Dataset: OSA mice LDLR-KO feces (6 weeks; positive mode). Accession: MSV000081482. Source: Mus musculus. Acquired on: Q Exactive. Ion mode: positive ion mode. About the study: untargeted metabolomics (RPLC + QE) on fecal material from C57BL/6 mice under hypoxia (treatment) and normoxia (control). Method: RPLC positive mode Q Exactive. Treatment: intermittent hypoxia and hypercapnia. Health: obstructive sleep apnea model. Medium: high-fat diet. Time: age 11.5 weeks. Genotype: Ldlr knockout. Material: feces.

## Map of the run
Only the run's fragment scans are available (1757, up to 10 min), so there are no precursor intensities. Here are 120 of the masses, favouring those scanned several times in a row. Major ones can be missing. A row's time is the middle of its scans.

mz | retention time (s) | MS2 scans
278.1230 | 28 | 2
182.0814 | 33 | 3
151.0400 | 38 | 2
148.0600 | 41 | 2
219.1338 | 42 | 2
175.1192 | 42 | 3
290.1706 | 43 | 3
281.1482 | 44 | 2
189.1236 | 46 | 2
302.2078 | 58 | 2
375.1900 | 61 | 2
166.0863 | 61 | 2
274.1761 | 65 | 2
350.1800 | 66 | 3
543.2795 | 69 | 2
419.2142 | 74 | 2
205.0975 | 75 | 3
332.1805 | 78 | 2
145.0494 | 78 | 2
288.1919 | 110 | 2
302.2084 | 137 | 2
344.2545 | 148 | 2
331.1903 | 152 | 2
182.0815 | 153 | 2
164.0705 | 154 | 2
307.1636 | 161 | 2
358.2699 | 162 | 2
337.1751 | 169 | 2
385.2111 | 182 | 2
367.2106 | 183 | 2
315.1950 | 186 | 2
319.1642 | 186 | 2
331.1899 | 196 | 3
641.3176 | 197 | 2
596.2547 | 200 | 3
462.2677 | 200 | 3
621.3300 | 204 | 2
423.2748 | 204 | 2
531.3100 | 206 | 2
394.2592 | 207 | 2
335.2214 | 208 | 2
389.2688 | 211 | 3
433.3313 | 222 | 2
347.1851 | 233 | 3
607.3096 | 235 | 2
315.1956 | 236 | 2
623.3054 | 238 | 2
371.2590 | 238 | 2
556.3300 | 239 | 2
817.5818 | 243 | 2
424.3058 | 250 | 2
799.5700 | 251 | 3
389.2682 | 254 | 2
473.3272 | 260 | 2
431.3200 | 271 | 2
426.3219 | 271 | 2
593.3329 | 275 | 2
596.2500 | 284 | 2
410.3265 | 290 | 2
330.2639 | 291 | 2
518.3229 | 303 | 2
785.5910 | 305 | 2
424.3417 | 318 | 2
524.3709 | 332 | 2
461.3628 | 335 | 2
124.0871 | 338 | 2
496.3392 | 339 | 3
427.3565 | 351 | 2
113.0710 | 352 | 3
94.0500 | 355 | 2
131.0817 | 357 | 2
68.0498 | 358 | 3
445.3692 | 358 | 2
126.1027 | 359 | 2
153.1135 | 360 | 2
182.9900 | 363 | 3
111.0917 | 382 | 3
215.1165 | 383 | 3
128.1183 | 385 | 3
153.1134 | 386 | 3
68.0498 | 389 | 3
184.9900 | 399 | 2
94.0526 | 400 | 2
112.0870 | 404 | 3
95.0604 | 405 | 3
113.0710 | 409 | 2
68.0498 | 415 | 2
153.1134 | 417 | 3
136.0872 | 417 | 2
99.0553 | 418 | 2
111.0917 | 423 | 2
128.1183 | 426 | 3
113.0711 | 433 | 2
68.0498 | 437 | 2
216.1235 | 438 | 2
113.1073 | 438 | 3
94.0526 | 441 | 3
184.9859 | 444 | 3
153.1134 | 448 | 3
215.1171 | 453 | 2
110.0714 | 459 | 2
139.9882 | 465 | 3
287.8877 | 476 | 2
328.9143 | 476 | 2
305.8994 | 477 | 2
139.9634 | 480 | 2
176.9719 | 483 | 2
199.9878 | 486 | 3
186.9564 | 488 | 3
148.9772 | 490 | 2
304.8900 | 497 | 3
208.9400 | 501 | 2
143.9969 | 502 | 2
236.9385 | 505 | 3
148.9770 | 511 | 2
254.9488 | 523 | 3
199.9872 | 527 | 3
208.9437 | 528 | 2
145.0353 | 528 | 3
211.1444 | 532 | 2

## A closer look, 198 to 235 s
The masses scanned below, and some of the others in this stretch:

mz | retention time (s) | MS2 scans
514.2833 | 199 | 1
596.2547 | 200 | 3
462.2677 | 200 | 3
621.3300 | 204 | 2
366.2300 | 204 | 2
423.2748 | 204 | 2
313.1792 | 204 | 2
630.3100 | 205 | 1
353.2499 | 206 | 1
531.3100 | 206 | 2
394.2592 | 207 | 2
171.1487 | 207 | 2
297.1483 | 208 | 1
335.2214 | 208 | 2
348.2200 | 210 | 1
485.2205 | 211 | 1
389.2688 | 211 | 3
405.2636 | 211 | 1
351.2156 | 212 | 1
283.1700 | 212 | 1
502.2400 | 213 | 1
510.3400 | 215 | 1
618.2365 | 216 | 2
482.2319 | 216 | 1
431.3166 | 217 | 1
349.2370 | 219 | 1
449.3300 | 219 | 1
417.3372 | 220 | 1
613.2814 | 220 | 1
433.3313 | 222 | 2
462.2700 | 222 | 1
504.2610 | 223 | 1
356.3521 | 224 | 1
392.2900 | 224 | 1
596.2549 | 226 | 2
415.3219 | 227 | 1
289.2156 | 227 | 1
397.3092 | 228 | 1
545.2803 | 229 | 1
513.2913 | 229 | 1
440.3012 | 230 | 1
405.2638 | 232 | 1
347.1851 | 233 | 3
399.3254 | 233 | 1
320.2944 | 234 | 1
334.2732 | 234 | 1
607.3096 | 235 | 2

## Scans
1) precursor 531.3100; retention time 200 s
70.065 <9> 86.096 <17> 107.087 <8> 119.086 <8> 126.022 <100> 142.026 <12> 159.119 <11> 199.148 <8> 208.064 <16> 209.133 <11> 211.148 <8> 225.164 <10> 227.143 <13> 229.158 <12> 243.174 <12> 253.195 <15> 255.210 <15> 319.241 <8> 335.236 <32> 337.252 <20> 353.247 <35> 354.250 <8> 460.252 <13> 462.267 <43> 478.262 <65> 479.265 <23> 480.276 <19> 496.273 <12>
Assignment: Tentative composition C26H47N2O7S+. Confidence 0.67. Class: Steroids and steroid derivatives.
Chance of each structure for C26H43NO7S [M+NH4]+: CC(CCC(=O)NCCS(=O)(=O)O)C1CCC2C3C(=O)C(O)C4CC(O)CCC4(C)C3CCC12C (in silico) (0.14); not listed (0.86)
Fragment ions: 496.273 C26H42NO6S+ loss of H2O + NH3; 478.262 C26H40NO5S+ loss of 2 H2O + NH3; 460.252 C26H38NO4S+; 255.210 C19H27+; 253.195 C19H25+; 243.174 C17H23O+; 229.158 C16H21O+; 227.143 C16H19O+; 225.164 C17H21+; 211.148 C16H19+; 208.064 C7H14NO4S+; 199.148 C15H19+; 126.022 C2H8NO3S+; 119.086 C9H11+; 107.087 C8H11+; 86.096 C5H12N+; 70.065 C4H8N+

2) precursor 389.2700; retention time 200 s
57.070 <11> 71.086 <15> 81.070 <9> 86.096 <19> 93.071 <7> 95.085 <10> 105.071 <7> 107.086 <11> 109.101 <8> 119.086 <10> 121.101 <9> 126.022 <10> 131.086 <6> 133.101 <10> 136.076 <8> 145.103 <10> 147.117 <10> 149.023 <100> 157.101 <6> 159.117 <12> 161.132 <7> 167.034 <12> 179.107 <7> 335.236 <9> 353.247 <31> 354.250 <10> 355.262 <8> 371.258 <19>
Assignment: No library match. No formula scored well. Precursor loses H2O to 371.258, 2 H2O to 353.247. By mass alone: 161.132 C12H17+, 159.117 C12H15+, 157.101 C12H13+, 147.117 C11H15+, 133.101 C10H13+, 131.086 C10H11+, 121.101 C9H13+, 119.086 C9H11+, 109.101 C8H13+, 107.086 C8H11+, 105.071 C8H9+, 95.085 C7H11+, 93.071 C7H9+, 86.096 C5H12N+, 81.070 C6H9+, 71.086 C5H11+, 57.070 C4H9+. Possible markers: 86.096 (leucine or isoleucine immonium).

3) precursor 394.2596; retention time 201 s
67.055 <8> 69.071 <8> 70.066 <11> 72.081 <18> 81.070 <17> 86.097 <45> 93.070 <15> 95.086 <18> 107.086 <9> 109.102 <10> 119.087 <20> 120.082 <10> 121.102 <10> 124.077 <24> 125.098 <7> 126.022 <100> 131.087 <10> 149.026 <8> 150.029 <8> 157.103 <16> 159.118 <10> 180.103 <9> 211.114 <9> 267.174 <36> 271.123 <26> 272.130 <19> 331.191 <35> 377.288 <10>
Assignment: Tentative composition C22H36NO5+. A better scan would help confirm this. Confidence 0.86.
Fragment ions: 331.191 C20H27O4+; 267.174 C19H23O+; 180.103 C10H14NO2+; 159.118 C12H15+; 131.087 C10H11+; 121.102 C9H13+; 119.087 C9H11+; 109.102 C8H13+; 107.086 C8H11+; 95.086 C7H11+; 93.070 C7H9+; 81.070 C6H9+; 69.071 C5H9+; 67.055 C5H7+

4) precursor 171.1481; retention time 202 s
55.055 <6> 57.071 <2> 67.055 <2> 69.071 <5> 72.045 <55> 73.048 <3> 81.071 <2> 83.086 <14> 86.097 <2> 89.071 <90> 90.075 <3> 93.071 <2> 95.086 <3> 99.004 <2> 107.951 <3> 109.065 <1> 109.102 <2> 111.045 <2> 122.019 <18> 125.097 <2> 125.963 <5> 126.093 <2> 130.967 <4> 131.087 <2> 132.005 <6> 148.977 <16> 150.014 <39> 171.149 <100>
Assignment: [M+H]+ of C9H18N2O; best candidate, uncertain: 3-Cyclohexyl-1,1-dimethylurea, CN(C)C(=O)NC1CCCCC1. Confidence 0.62.
Chance of each structure for C9H18N2O [M+H]+: 3-Cyclohexyl-1,1-dimethylurea, CN(C)C(=O)NC1CCCCC1 (0.62); not listed (0.38)
Fragment ions: 171.149 C9H19N2O+ (precursor); 89.071 C3H9N2O+ loss of C6H10; 83.086 C6H11+ loss of C3H8N2O; 72.045 C3H6NO+ loss of C6H13N; 69.071 C5H9+; 55.055 C4H7+

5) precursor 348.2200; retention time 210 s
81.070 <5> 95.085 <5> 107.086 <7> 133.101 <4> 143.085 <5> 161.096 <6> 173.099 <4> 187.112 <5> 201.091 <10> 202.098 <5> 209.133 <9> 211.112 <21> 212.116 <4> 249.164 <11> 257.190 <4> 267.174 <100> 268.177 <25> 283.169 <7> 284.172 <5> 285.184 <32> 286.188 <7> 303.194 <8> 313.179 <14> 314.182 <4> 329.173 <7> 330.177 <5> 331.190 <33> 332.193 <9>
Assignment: Likely formula C20H26O4 ([M+NH4]+, ion C20H30NO4+). Confidence 0.97.
Chance of each structure for C20H26O4 [M+NH4]+: 15-Hydroxy-7-oxodehydroabietic acid, CC(C)(O)c1ccc2c(c1)C(=O)CC1C(C)(C(=O)O)CCCC21C (0.12); C=C1C(=O)C23CCC4C(C)(C(=O)O)CCCC4(C)C2=CCC1(O)C3 (0.05); C=C1C(=O)C23CCC4C5(C)CCCC4(OC5=O)C2(C)CCC1(O)C3 (0.04); not listed (0.79)
Fragment ions: 331.190 C20H27O4+ loss of NH3; 313.179 C20H25O3+ loss of H2O + NH3; 303.194 C19H27O3+ loss of CH3NO; 285.184 C19H25O2+ loss of CH5NO2; 283.169 C19H23O2+; 267.174 C19H23O+; 257.190 C18H25O+ loss of C2H5NO3; 249.164 C19H21+; 201.091 C13H13O2+; 187.112 C13H15O+; 161.096 C11H13O+; 143.085 C11H11+; 133.101 C10H13+; 107.086 C8H11+; 95.085 C7H11+; 81.070 C6H9+

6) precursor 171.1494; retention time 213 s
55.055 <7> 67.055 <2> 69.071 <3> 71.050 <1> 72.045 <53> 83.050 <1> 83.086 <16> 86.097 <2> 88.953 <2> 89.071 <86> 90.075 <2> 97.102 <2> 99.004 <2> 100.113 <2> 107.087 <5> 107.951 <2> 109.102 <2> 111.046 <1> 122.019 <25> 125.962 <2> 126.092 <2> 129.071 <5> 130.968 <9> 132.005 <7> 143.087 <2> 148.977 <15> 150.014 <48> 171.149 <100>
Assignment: [M+H]+ of C9H18N2O; best candidate, uncertain: 3-Cyclohexyl-1,1-dimethylurea, CN(C)C(=O)NC1CCCCC1. Confidence 0.62.
Chance of each structure for C9H18N2O [M+H]+: 3-Cyclohexyl-1,1-dimethylurea, CN(C)C(=O)NC1CCCCC1 (0.62); not listed (0.38)
Fragment ions: 171.149 C9H19N2O+ (precursor); 107.087 C8H11+; 89.071 C3H9N2O+ loss of C6H10; 83.086 C6H11+ loss of C3H8N2O; 72.045 C3H6NO+ loss of C6H13N; 55.055 C4H7+

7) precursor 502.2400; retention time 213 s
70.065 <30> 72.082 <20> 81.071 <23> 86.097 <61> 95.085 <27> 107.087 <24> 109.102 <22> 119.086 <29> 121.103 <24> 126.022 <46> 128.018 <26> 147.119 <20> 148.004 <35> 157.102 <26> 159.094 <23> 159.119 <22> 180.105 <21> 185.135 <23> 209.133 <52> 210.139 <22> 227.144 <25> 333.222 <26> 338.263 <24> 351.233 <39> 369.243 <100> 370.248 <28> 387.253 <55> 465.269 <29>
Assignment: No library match. No formula scored well. By mass alone: 157.102 C12H13+, 121.103 C9H13+, 119.086 C9H11+, 109.102 C8H13+, 107.087 C8H11+, 95.085 C7H11+, 86.097 C5H12N+, 81.071 C6H9+, 72.082 C4H10N+, 70.065 C4H8N+. Possible markers: 86.097 (leucine or isoleucine immonium), 70.065 (proline immonium).

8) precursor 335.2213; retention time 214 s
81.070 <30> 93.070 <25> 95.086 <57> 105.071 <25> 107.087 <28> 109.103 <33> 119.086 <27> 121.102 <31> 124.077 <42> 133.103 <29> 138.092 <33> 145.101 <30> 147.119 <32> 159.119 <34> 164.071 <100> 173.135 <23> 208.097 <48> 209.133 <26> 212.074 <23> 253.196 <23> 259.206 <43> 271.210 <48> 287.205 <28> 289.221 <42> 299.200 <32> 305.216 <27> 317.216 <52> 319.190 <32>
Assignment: Likely formula C20H30O4 ([M+H]+, ion C20H31O4+). Much of the strong signal is not assigned to this ion.

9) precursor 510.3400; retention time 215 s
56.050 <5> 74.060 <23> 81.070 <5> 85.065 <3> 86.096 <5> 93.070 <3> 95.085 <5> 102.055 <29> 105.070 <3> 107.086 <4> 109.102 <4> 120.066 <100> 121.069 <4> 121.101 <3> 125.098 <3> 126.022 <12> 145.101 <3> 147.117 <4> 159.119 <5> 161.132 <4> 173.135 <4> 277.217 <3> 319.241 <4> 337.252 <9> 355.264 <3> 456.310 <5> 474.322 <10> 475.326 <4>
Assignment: Likely formula C28H47NO7 ([M+H]+, ion C28H48NO7+). Confidence 0.87. Class: Steroids and steroid derivatives.
Chance of each structure for C28H47NO7 [M+H]+: Thr-bMCA, CC(O)C(NC(=O)CCC(C)C1CCC2C3C(O)C(O)C4CC(O)CCC4(C)C3CCC12C)C(=O)O (in silico) (0.08); Thr-CA, CC(O)C(NC(=O)CCC(C)C1CCC2C3C(O)CC4CC(O)CCC4(C)C3CC(O)C12C)C(=O)O (0.05); not listed (0.87)
Fragment ions: 474.322 C28H44NO5+ loss of 2 H2O; 456.310 C28H42NO4+ loss of 3 H2O; 147.117 C11H15+; 120.066 C4H10NO3+; 102.055 C4H8NO2+; 95.085 C7H11+; 86.096 C5H12N+; 81.070 C6H9+; 74.060 C3H8NO+; 56.050 C3H6N+

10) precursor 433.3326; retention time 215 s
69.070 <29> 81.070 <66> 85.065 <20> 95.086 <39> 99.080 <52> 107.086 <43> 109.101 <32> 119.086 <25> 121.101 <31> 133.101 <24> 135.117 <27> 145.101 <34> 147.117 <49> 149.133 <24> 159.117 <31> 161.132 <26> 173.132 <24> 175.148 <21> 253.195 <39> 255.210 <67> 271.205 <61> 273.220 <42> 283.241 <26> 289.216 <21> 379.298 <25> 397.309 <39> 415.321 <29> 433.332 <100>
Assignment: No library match. No formula scored well. Precursor loses H2O to 415.321, 2 H2O to 397.309. By mass alone: 173.132 C13H17+, 161.132 C12H17+, 159.117 C12H15+, 149.133 C11H17+, 147.117 C11H15+, 145.101 C11H13+, 135.117 C10H15+, 133.101 C10H13+, 121.101 C9H13+, 119.086 C9H11+, 109.101 C8H13+, 107.086 C8H11+, 95.086 C7H11+, 81.070 C6H9+, 69.070 C5H9+.

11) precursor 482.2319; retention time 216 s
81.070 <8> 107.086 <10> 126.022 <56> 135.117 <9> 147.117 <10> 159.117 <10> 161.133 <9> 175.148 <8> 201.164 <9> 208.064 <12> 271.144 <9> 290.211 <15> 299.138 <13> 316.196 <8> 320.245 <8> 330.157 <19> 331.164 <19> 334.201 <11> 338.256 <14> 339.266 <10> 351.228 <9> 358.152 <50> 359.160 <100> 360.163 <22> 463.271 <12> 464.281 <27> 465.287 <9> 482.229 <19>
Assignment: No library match. No formula scored well. By mass alone: 161.133 C12H17+, 159.117 C12H15+, 147.117 C11H15+, 135.117 C10H15+, 107.086 C8H11+, 81.070 C6H9+.

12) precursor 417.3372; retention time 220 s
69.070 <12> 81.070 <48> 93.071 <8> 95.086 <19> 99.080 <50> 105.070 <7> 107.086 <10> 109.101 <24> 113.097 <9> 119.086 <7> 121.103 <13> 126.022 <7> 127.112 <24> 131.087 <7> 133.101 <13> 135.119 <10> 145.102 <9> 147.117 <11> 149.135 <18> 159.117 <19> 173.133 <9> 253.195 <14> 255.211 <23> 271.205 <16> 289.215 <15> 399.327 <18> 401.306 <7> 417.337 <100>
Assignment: Level 3: related to the [M+H]+ ion of 24-oxocholesterol (LMST01010133), CC(C)C(=O)CCC(C)C1CCC2C3CC=C4CC(O)CCC4(C)C3CCC12C, with +O (+15.9949 Da). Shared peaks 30, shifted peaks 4. That gives C27H44O3 ([M+H]+). The link is tentative.
Fragment ions: 417.337 C27H45O3+ (precursor); 399.327 C27H43O2+ loss of H2O; 289.215 C19H29O2+; 271.205 C19H27O+; 255.211 C19H27+; 173.133 C13H17+; 159.117 C12H15+; 147.117 C11H15+; 145.102 C11H13+; 133.101 C10H13+; 127.112 C8H15O+; 119.086 C9H11+; 109.101 C8H13+; 107.086 C8H11+; 105.070 C8H9+; 95.086 C7H11+; 93.071 C7H9+; 81.070 C6H9+; 69.070 C5H9+

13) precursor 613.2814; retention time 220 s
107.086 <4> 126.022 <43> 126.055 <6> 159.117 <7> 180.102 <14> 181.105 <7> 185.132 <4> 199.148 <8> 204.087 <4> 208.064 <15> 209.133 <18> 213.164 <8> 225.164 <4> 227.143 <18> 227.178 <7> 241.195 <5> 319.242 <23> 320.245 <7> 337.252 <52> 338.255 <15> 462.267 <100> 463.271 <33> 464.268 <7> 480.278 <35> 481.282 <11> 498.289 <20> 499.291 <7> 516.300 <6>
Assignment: [M+NH4]+ of C26H45NO10S2; a weak lead is 3-Sulfocholyltaurine, CC(CCC(=O)NCCS(=O)(=O)O)C1CCC2C3C(O)CC4CC(OS(=O)(=O)O)CCC4(C)C3CC(O)C12C or something close to it. Confidence 0.52.
Chance of each structure for C26H45NO10S2 [M+NH4]+: 3-Sulfocholyltaurine, CC(CCC(=O)NCCS(=O)(=O)O)C1CCC2C3C(O)CC4CC(OS(=O)(=O)O)CCC4(C)C3CC(O)C12C (0.28); CC(CCC(=O)NCCS(=O)(=O)O)C1CCC2C3C(OS(=O)(=O)O)CC4CC(O)CCC4(C)C3CC(O)C12C (0.14); CC(CCC(=O)NCCS(=O)(=O)O)C1CCC2C3C(O)CC4CC(O)CCC4(C)C3CC(OS(=O)(=O)O)C12C (in silico) (0.03); not listed (0.55)
Fragment ions: 516.300 C26H46NO7S+ loss of H3NO3S; 498.289 C23H48NO6S2+; 464.268 C22H42NO7S+; 241.195 C18H25+; 227.178 C17H23+; 227.143 C16H19O+; 213.164 C16H21+; 208.064 C7H14NO4S+; 199.148 C15H19+; 181.105 C11H17S+; 180.102 C10H14NO2+; 159.117 C12H15+; 126.055 C6H8NO2+; 126.022 C2H8NO3S+

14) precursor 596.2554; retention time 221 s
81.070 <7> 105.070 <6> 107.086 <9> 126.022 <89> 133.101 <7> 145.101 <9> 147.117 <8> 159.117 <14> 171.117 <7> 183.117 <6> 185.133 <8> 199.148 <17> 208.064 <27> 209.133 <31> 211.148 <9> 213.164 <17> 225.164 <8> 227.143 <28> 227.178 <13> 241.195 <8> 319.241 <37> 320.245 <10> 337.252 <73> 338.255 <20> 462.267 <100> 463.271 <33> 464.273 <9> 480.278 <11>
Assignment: [M+H]+ of C26H45NO10S2; a weak lead is 3-Sulfocholyltaurine, CC(CCC(=O)NCCS(=O)(=O)O)C1CCC2C3C(O)CC4CC(OS(=O)(=O)O)CCC4(C)C3CC(O)C12C or something close to it. Confidence 0.52.
Chance of each structure for C26H45NO10S2 [M+H]+: 3-Sulfocholyltaurine, CC(CCC(=O)NCCS(=O)(=O)O)C1CCC2C3C(O)CC4CC(OS(=O)(=O)O)CCC4(C)C3CC(O)C12C (0.40); CC(CCC(=O)NCCS(=O)(=O)O)C1CCC2C3C(OS(=O)(=O)O)CC4CC(O)CCC4(C)C3CC(O)C12C (0.13); CC(CCC(=O)NCCS(=O)(=O)O)C1CCC2C3C(OS(=O)(=O)O)C(O)C4CC(O)CCC4(C)C3CCC12C (0.06); not listed (0.41)
Fragment ions: 337.252 C24H33O+; 319.241 C24H31+; 241.195 C18H25+; 227.178 C17H23+; 227.143 C16H19O+; 225.164 C17H21+; 213.164 C16H21+; 211.148 C16H19+; 209.133 C16H17+; 208.064 C7H14NO4S+; 199.148 C15H19+; 185.133 C14H17+; 183.117 C14H15+; 171.117 C13H15+; 159.117 C12H15+; 147.117 C11H15+; 145.101 C11H13+; 133.101 C10H13+; 126.022 C2H8NO3S+; 107.086 C8H11+; 105.070 C8H9+; 81.070 C6H9+

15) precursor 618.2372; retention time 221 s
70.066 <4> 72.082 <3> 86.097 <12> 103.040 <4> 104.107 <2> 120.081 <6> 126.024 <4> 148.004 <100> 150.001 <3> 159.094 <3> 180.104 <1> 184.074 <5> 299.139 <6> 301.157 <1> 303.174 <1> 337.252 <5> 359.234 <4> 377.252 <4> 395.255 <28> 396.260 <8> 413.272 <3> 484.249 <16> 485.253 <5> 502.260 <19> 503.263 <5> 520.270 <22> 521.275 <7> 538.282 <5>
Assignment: [M+Na]+ of C26H45NO10S2; a weak lead is 3-Sulfocholyltaurine, CC(CCC(=O)NCCS(=O)(=O)O)C1CCC2C3C(O)CC4CC(OS(=O)(=O)O)CCC4(C)C3CC(O)C12C or something close to it. Confidence 0.51.
Chance of each structure for C26H45NO10S2 [M+Na]+: 3-Sulfocholyltaurine, CC(CCC(=O)NCCS(=O)(=O)O)C1CCC2C3C(O)CC4CC(OS(=O)(=O)O)CCC4(C)C3CC(O)C12C (0.14); CC(CCC(=O)NCCS(=O)(=O)O)C1CCC2C3C(OS(=O)(=O)O)CC4CC(O)CCC4(C)C3CC(O)C12C (0.09); CC(CCC(=O)NCCS(=O)(=O)O)C1CCC2C3C(OS(=O)(=O)O)C(O)C4CC(O)CCC4(C)C3CCC12C (0.07); not listed (0.70)
Fragment ions: 538.282 C26H45NNaO7S+ loss of SO3; 520.270 C26H43NNaO6S+ loss of H2O4S; 120.081 C8H10N+; 103.040 C4H7O3+; 86.097 C5H12N+

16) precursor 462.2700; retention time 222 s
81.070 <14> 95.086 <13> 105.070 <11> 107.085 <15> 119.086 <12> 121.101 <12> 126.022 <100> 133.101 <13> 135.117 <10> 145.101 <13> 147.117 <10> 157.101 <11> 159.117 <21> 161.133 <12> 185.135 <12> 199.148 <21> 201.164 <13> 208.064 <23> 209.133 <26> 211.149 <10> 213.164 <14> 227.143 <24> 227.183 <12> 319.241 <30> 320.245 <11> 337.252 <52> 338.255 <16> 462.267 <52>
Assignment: Tentative composition C26H40NO4S+. Confidence 0.64.
Fragment ions: 462.267 C26H40NO4S+ (precursor); 337.252 C24H33O+; 319.241 C24H31+; 227.183 C14H27S+; 227.143 C16H19O+; 213.164 C16H21+; 211.149 C16H19+; 209.133 C16H17+; 208.064 C7H14NO4S+; 201.164 C15H21+; 199.148 C15H19+; 185.135 C11H21S+; 161.133 C12H17+; 159.117 C12H15+; 157.101 C12H13+; 147.117 C11H15+; 145.101 C11H13+; 135.117 C10H15+; 133.101 C10H13+; 126.022 C2H8NO3S+; 121.101 C9H13+; 119.086 C9H11+; 107.085 C8H11+; 105.070 C8H9+; 95.086 C7H11+; 81.070 C6H9+

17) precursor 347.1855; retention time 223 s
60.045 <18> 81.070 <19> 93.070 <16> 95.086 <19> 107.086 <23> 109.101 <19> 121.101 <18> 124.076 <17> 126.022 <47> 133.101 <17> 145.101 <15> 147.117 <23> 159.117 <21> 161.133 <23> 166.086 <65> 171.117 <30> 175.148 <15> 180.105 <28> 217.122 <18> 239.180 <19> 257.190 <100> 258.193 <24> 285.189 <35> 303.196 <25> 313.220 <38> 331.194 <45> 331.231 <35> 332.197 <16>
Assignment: Likely formula C20H26O5 ([M+H]+, ion C20H27O5+). A better scan would help confirm this. Confidence 0.84.
Fragment ions: 303.196 C19H27O3+ loss of CO2; 257.190 C18H25O+ loss of C2H2O4; 239.180 C18H23+; 217.122 C14H17O2+; 175.148 C13H19+; 171.117 C13H15+; 161.133 C12H17+; 159.117 C12H15+; 147.117 C11H15+; 145.101 C11H13+; 133.101 C10H13+; 121.101 C9H13+; 109.101 C8H13+; 107.086 C8H11+; 95.086 C7H11+; 93.070 C7H9+; 81.070 C6H9+

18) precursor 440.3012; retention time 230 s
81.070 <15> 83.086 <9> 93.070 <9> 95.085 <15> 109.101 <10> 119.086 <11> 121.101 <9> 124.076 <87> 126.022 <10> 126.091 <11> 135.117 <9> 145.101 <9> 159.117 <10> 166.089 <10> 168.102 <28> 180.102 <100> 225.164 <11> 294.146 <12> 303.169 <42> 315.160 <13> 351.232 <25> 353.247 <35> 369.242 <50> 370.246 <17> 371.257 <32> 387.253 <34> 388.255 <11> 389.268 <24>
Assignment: Tentative composition C24H42NO6+. Confidence 0.54.
Fragment ions: 387.253 C24H35O4+ loss of 2 H2O + NH3; 369.242 C24H33O3+; 351.232 C24H31O2+; 225.164 C17H21+; 180.102 C10H14NO2+; 168.102 C9H14NO2+; 159.117 C12H15+; 145.101 C11H13+; 135.117 C10H15+; 121.101 C9H13+; 119.086 C9H11+; 109.101 C8H13+; 95.085 C7H11+; 93.070 C7H9+; 83.086 C6H11+; 81.070 C6H9+

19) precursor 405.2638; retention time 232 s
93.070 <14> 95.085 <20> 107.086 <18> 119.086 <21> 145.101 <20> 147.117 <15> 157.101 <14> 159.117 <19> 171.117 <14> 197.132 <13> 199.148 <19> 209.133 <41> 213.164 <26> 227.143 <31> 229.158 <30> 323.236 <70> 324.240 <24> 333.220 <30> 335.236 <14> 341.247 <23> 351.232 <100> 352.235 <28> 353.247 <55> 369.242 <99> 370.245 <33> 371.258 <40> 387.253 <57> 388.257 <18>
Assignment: [M+H]+ of C24H36O5. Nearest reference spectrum 3a-7,12-diketo-cholanic-acid, CC(CCC(=O)O)C1CCC2C3C(=O)CC4CC(O)CCC4(C)C3CC(=O)C12C; the fit is partial, so an isomer is as likely.
Fragment ions: 387.253 C24H35O4+ loss of H2O; 369.242 C24H33O3+ loss of 2 H2O; 351.232 C24H31O2+ loss of 3 H2O; 341.247 C23H33O2+ loss of CH2O2 + H2O; 323.236 C23H31O+; 229.158 C16H21O+; 227.143 C16H19O+; 209.133 C16H17+; 199.148 C15H19+; 197.132 C15H17+; 171.117 C13H15+; 159.117 C12H15+; 157.101 C12H13+; 147.117 C11H15+; 145.101 C11H13+; 119.086 C9H11+; 107.086 C8H11+; 95.085 C7H11+; 93.070 C7H9+

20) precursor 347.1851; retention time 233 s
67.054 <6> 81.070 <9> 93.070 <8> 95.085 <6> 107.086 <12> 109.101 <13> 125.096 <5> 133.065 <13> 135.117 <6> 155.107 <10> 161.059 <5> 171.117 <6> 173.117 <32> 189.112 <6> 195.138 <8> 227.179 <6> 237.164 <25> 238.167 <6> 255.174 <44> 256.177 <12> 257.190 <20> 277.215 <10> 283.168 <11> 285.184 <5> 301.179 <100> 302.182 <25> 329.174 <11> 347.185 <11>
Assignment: Likely formula C20H26O5 ([M+H]+, ion C20H27O5+). Confidence 0.94.
Fragment ions: 347.185 C20H27O5+ (precursor); 329.174 C20H25O4+ loss of H2O; 301.179 C19H25O3+ loss of CH2O2; 285.184 C19H25O2+ loss of CH2O3; 283.168 C19H23O2+ loss of CH2O2 + H2O; 257.190 C18H25O+ loss of C2H2O4; 255.174 C18H23O+ loss of C2H4O4; 237.164 C18H21+; 227.179 C17H23+; 195.138 C12H19O2+; 189.112 C9H17O4+; 173.117 C9H17O3+; 171.117 C13H15+; 161.059 C10H9O2+; 155.107 C9H15O2+; 135.117 C10H15+; 133.065 C9H9O+; 125.096 C8H13O+; 109.101 C8H13+; 107.086 C8H11+; 95.085 C7H11+; 93.070 C7H9+; 81.070 C6H9+; 67.054 C5H7+

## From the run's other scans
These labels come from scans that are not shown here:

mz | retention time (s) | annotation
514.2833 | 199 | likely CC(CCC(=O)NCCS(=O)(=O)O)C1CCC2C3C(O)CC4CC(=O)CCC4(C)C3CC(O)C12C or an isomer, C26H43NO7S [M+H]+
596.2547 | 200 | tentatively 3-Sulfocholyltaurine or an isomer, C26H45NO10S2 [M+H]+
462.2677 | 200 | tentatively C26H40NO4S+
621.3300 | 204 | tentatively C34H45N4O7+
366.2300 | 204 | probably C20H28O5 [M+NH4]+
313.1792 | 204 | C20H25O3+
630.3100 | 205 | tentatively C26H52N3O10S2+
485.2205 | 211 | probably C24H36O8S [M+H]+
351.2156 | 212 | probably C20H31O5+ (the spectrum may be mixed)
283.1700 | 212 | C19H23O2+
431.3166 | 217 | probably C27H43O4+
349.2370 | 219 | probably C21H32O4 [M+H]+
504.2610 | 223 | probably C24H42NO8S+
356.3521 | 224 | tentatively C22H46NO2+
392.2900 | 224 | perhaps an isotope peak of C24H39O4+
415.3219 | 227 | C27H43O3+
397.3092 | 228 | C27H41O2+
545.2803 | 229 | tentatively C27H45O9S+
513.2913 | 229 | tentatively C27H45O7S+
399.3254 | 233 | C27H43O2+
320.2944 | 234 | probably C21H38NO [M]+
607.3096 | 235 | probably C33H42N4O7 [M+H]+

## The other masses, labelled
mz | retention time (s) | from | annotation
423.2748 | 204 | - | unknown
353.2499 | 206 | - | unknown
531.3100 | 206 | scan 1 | tentatively C26H47N2O7S+
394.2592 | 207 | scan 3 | tentatively C22H36NO5+
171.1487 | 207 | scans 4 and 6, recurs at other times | tentatively 3-Cyclohexyl-1,1-dimethylurea, C9H18N2O [M+H]+ (perhaps background, or a peak's tail)
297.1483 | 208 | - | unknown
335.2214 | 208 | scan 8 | probably C20H30O4 [M+H]+ (the spectrum may be mixed)
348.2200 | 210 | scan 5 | probably C20H26O4 [M+NH4]+
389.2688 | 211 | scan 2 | unknown
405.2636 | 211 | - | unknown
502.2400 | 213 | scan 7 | unknown
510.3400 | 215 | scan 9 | probably C28H47NO7 [M+H]+
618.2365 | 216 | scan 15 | tentatively 3-Sulfocholyltaurine or an isomer, C26H45NO10S2 [M+Na]+
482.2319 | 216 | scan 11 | unknown
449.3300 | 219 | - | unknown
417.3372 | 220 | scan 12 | probably C27H44O3 [M+H]+
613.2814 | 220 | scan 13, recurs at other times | tentatively 3-Sulfocholyltaurine or an isomer, C26H45NO10S2 [M+NH4]+ (perhaps background, or a peak's tail)
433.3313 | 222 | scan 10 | unknown
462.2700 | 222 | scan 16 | tentatively C26H40NO4S+
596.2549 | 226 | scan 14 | tentatively 3-Sulfocholyltaurine or an isomer, C26H45NO10S2 [M+H]+
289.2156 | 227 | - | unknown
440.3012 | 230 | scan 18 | tentatively C24H42NO6+
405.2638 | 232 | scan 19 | tentatively 3a-7,12-diketo-cholanic-acid or an isomer, C24H36O5 [M+H]+
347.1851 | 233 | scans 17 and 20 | probably C20H26O5 [M+H]+
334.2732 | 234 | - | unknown